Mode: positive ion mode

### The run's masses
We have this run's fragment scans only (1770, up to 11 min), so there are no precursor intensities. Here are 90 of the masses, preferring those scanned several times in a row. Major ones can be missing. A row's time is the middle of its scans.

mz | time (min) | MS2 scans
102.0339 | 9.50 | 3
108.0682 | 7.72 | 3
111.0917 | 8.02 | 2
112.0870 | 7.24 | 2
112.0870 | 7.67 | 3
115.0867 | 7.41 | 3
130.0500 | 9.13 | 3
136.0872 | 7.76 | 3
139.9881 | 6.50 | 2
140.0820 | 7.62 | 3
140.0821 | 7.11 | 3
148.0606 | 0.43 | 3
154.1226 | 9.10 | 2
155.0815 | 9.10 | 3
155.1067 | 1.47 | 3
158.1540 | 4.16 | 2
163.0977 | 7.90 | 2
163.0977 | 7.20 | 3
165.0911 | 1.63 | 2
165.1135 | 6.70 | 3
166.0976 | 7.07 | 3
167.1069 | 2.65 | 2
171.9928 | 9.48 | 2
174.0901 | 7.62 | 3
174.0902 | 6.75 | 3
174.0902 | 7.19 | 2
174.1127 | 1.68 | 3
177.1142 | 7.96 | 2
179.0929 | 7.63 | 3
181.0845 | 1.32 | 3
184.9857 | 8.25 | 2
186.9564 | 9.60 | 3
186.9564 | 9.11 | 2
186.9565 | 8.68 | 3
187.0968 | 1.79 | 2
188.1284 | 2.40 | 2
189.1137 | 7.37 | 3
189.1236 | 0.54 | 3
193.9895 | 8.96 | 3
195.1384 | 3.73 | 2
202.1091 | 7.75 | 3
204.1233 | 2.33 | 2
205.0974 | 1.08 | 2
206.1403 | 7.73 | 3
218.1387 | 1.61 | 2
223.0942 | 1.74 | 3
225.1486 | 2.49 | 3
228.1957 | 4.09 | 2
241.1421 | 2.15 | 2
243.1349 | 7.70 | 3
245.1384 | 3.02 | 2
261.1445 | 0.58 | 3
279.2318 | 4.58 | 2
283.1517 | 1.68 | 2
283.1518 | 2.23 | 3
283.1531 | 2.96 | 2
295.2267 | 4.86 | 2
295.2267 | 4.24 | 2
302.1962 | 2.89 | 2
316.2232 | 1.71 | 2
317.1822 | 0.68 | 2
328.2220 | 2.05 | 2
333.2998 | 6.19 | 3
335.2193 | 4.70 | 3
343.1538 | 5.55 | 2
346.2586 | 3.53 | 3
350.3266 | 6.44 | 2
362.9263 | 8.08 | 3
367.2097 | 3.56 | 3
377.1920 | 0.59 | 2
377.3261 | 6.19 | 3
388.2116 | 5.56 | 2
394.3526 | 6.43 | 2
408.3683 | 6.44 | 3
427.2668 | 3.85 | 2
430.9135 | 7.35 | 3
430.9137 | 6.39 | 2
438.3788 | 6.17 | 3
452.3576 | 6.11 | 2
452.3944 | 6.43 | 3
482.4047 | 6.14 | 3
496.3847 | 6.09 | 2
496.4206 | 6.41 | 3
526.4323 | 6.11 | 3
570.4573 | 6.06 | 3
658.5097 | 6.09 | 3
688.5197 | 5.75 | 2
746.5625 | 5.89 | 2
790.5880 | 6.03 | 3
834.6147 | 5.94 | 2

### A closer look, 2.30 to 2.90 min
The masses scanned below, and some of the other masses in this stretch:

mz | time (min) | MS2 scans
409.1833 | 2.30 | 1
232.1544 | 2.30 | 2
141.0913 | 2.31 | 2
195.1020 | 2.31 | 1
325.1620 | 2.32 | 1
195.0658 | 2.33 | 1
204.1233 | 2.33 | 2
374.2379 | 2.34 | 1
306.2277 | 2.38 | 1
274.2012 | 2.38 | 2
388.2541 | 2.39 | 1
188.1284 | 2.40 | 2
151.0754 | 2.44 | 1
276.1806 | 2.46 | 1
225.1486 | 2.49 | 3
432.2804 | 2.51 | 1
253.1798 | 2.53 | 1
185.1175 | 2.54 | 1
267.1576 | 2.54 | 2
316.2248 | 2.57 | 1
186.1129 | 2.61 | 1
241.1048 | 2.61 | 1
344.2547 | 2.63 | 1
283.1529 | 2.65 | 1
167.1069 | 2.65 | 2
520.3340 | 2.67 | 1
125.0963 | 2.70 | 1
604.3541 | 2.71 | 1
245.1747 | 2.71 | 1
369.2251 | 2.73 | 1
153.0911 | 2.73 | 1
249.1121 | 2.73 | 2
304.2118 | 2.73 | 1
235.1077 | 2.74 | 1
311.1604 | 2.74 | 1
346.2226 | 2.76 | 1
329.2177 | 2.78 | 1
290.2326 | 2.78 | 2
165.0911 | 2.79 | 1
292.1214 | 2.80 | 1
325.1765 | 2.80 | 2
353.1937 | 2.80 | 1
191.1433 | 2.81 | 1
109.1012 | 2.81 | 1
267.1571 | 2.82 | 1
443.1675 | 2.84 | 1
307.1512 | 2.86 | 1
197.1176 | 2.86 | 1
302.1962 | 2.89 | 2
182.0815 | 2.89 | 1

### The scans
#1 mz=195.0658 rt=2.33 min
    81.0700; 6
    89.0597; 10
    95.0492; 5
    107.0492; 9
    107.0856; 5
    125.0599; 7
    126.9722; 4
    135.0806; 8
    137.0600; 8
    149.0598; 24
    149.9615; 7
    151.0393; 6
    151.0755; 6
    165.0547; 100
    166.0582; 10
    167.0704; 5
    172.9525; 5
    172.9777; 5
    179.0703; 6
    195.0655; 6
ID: Neutral losses: CH2O to 165.0547, CH2O2 to 149.0598. Low-mass fragments fit 137.0600 C8H9O2+, 135.0806 C9H11O+, 125.0599 C7H9O2+, 107.0492 C7H7O+, 89.0597 C4H9O2+. Ranked ion formulas (unconfirmed): C10H11O4+ 0.65. Top candidate: [M+H]+ of C10H10O4. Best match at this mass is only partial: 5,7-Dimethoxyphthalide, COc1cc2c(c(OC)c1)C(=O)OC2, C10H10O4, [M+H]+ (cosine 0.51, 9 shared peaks).

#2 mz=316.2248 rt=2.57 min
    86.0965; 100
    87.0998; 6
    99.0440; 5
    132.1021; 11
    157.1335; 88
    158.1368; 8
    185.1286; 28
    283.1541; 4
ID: Low-mass fragments fit 157.1335 C8H17N2O+, 132.1021 C6H14NO2+, 99.0440 C5H7O2+, 86.0965 C5H12N+. No formula scored well. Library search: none.

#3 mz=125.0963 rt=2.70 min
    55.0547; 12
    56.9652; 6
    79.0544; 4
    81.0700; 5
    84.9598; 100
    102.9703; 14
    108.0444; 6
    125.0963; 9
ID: Ion C8H13O+, likely [M+H]+ of C8H12O; structure open. Much of the strong signal is not assigned to this ion.

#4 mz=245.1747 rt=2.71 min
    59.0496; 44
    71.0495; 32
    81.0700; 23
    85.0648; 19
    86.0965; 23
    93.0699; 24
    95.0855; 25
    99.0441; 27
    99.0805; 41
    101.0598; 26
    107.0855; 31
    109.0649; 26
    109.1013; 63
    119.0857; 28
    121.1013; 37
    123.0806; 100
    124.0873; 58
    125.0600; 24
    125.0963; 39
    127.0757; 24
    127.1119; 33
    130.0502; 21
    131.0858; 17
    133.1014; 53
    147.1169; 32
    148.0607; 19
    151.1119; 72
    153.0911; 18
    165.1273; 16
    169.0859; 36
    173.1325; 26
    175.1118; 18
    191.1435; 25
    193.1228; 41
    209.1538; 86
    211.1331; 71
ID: Neutral losses: 2 H2O to 209.1538, 3 H2O to 191.1435. Low-mass fragments fit 125.0963 C8H13O+, 124.0873 C6H10N3+, 109.1013 C8H13+, 99.0805 C6H11O+, 59.0496 C3H7O+. No formula scored well. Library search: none.

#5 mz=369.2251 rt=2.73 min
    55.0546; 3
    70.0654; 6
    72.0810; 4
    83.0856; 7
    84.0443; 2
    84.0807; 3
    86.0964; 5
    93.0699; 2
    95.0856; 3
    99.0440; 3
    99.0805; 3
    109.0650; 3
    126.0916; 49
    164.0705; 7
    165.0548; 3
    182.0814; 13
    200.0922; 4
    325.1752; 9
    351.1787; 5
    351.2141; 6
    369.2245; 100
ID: Neutral losses: H2O to 351.2141. Low-mass fragments fit 126.0916 C7H12NO+, 86.0964 C5H12N+, 83.0856 C6H11+, 72.0810 C4H10N+, 70.0654 C4H8N+. No formula scored well. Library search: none.

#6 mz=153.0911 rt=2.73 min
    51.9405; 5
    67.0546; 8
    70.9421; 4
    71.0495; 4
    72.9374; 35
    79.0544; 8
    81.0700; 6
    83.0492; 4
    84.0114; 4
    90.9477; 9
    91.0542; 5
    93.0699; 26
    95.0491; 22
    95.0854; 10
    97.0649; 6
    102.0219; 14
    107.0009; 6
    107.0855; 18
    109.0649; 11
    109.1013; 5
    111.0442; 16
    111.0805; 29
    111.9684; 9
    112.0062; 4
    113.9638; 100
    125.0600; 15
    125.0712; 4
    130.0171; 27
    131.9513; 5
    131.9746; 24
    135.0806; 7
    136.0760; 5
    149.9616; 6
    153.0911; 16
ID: Neutral losses: C2H2O to 111.0805, C3H6 to 111.0442, CH2O2 to 107.0855, C2H4O2 to 93.0699. Ion C9H13O2+, likely [M+H]+ of C9H12O2; structure open. Much of the strong signal is not assigned to this ion.

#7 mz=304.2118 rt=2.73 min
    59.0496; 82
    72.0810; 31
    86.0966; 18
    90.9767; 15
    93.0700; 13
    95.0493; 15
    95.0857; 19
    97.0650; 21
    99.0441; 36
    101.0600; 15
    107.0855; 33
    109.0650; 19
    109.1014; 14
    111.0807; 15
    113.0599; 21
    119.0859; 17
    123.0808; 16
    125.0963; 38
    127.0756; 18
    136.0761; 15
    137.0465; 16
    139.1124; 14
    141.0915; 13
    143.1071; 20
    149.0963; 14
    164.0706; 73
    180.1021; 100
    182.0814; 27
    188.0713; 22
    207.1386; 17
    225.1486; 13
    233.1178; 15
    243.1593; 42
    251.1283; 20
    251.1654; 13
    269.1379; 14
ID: Ion formula probably C15H30NO5+. A better scan would help confirm this.

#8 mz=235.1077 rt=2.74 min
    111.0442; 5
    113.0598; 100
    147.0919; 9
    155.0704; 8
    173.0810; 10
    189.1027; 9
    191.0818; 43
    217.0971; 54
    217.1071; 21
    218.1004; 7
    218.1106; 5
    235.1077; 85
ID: Neutral losses: H2O to 217.0971. The ion is C12H15N2O3+. A better scan would help confirm this.
Ranked candidates for C12H14N2O3 [M+H]+: 6-methyl-4-morpholin-4-yl-1H-furo[3,4-c]pyridin-3-one, Cc1cc2c(c(N3CCOCC3)n1)C(=O)OC2 0.11 | 4-(2-hydroxyethyl)-6,7-dimethyl-1H-quinoxaline-2,3-dione, Cc1cc2[nH]c(=O)c(=O)n(CCO)c2cc1C 0.09 | something else 0.80

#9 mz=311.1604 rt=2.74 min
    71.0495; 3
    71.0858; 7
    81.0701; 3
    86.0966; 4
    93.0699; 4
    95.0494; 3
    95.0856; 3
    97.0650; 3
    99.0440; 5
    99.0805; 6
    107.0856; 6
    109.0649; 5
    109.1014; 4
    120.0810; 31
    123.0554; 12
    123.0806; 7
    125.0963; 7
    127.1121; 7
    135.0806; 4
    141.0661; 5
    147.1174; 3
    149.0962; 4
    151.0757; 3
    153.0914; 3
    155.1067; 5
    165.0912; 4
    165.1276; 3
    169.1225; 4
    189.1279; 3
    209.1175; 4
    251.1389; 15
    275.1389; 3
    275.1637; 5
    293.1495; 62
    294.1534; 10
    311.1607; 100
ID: Neutral losses: H2O to 293.1495, C2H4O2 to 251.1389. Ion formula probably C15H23N2O5+. A better scan would help confirm this.

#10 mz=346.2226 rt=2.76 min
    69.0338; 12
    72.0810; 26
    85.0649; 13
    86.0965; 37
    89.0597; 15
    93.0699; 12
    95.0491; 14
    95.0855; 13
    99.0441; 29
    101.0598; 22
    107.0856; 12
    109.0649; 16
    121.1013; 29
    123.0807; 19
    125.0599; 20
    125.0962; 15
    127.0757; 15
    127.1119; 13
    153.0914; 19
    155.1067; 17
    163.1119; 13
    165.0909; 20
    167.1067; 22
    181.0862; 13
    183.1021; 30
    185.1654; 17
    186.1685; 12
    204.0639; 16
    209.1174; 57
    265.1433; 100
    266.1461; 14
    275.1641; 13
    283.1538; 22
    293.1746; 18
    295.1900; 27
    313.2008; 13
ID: Ion formula probably C17H32NO6+.

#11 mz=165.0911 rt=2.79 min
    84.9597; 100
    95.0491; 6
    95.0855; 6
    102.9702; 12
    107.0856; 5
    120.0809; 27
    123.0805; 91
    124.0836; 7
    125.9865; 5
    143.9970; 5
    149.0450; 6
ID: Neutral losses: C2H2O to 123.0805. Low-mass fragments fit 123.0805 C8H11O+, 120.0809 C8H10N+, 95.0855 C7H11+, 95.0491 C6H7O+. No formula scored well. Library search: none.

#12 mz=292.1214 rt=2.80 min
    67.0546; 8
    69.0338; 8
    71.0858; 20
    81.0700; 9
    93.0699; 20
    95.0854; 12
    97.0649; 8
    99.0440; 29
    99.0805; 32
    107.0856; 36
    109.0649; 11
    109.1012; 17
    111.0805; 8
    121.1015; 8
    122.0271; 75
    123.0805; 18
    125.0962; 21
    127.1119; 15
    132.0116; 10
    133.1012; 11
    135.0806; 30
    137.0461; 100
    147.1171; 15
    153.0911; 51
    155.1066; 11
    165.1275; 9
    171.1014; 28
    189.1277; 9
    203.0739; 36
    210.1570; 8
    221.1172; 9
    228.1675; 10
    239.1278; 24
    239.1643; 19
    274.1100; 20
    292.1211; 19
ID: Neutral losses: H2O to 274.1100. Ion C12H22NO5S+, likely [M+H]+ of C12H21NO5S; structure open. Class: Carboxylic acids and derivatives.

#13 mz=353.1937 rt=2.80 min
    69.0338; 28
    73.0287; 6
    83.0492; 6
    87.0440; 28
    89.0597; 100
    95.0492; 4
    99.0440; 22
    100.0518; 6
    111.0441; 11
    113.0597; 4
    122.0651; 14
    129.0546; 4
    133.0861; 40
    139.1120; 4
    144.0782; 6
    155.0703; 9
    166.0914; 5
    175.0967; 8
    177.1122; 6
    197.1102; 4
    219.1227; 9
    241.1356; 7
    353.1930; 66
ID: Ion formula probably C22H26NO3+. The selected precursor is its M+1 isotope peak.

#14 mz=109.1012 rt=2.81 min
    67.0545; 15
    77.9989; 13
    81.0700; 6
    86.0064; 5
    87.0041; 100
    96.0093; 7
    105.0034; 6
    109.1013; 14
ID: Neutral losses: C3H6 to 67.0545. The ion is C8H13+. A better scan would help confirm this. Much of the strong signal is not assigned to this ion.

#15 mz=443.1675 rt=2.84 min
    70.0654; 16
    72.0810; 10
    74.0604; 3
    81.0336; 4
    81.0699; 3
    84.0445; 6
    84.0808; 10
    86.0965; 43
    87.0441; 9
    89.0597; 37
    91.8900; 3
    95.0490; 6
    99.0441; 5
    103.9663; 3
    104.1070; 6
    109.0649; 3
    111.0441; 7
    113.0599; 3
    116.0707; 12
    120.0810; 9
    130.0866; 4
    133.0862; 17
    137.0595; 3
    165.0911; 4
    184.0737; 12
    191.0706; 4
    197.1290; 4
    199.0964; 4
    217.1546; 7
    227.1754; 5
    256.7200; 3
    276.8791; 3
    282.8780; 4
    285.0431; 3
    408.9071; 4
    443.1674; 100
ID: Low-mass fragments fit 133.0862 C6H13O3+, 116.0707 C5H10NO2+, 89.0597 C4H9O2+, 86.0965 C5H12N+, 70.0654 C4H8N+. No formula scored well. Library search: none.

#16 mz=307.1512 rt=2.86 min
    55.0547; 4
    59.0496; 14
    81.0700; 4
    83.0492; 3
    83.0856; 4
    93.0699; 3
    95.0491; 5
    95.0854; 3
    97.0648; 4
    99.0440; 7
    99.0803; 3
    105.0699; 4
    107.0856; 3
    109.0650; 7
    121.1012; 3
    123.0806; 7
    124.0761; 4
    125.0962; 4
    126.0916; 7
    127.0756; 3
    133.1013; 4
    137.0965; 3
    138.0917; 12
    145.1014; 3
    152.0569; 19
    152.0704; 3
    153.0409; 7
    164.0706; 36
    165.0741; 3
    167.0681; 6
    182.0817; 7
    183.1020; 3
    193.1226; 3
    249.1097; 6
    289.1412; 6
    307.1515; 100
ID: Neutral losses: H2O to 289.1412. Ion formula probably C15H24NaO5+. A better scan would help confirm this.

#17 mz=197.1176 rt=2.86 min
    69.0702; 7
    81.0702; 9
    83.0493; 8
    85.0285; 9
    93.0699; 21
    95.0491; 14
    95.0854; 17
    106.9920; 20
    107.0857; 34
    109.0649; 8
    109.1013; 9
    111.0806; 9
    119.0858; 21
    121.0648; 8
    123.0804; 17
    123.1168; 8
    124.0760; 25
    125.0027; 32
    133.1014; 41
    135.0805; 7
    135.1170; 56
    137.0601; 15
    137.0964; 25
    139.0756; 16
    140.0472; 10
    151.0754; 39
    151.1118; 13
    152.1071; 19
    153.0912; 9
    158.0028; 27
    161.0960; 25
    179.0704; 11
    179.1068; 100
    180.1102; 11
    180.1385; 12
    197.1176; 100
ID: Neutral losses: H2O to 179.1068, 2 H2O to 161.0960, C2H6O to 151.0754, CH2O2 + H2O to 133.1014. Tentatively Loliolide, CC1(C)CC(O)CC2(C)OC(=O)C=C12 (C11H16O3, [M+H]+).
Ranked candidates for C11H16O3 [M+H]+: Loliolide, CC1(C)CC(O)CC2(C)OC(=O)C=C12 0.69 | 8-hydroxy-5,5-dimethyl-4-oxatricyclo[5.2.1.02,6]decan-3-one, CC1(C)OC(=O)C2C3CC(O)C(C3)C21 0.04 | something else 0.27

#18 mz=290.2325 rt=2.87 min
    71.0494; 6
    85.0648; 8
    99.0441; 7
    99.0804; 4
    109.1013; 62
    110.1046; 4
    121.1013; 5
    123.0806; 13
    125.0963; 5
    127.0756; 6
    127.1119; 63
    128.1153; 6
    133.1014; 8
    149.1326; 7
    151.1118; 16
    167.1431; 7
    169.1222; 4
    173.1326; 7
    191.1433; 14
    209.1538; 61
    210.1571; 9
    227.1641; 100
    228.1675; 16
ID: Ion C15H32NO4+, likely [M+NH4]+ of C15H28O4; structure open.

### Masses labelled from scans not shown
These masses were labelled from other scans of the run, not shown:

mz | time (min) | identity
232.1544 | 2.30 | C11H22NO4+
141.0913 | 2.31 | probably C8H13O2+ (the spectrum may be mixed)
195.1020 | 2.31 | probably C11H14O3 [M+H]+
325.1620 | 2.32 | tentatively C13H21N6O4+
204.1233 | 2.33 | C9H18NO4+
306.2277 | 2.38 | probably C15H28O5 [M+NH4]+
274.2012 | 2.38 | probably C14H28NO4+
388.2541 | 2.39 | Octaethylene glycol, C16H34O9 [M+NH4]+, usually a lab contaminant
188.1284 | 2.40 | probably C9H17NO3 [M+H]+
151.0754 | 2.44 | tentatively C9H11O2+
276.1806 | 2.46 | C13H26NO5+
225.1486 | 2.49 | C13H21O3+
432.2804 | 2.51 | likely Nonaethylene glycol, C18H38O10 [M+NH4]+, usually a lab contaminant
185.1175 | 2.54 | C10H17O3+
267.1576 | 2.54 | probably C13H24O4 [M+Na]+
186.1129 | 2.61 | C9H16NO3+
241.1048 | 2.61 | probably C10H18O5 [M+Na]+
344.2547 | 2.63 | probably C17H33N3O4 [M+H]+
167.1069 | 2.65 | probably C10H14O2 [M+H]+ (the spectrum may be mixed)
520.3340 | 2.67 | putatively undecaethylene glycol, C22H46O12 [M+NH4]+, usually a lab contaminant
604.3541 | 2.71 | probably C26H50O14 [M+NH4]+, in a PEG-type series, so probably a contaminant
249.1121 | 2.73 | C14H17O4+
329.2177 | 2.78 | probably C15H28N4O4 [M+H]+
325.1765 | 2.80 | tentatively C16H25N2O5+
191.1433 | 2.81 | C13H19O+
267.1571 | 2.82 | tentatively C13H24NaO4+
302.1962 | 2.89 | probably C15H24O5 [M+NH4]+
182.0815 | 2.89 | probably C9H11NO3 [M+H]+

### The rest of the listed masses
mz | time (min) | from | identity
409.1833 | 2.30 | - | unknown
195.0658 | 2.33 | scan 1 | unknown
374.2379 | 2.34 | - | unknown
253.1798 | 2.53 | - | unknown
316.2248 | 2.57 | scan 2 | unknown
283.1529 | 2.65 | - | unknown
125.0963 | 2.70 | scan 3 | probably C8H12O [M+H]+ (the spectrum may be mixed)
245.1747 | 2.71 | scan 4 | unknown
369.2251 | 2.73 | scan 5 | unknown
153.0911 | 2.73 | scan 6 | probably C9H12O2 [M+H]+ (the spectrum may be mixed)
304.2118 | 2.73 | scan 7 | tentatively C15H30NO5+
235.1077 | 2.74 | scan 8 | probably C12H15N2O3+
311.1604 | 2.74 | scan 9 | tentatively C15H23N2O5+
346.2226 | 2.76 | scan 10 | tentatively C17H32NO6+
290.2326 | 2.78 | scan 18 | probably C15H28O4 [M+NH4]+
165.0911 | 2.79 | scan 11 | unknown
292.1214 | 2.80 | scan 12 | probably C12H21NO5S [M+H]+
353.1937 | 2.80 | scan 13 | perhaps an isotope peak of C22H26NO3+
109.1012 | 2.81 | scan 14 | probably C8H13+ (the spectrum may be mixed)
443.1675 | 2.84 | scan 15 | unknown
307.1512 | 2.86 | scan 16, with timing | probably [M+Na]+ of the molecule that gives 302.1962 (C15H24O5)
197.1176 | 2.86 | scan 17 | tentatively Loliolide, C11H16O3 [M+H]+

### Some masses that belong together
- At 2.89 min, 2 masses probably come from one molecule, C15H24O5: 302.1962 [M+NH4]+ and 307.1512 [M+Na]+.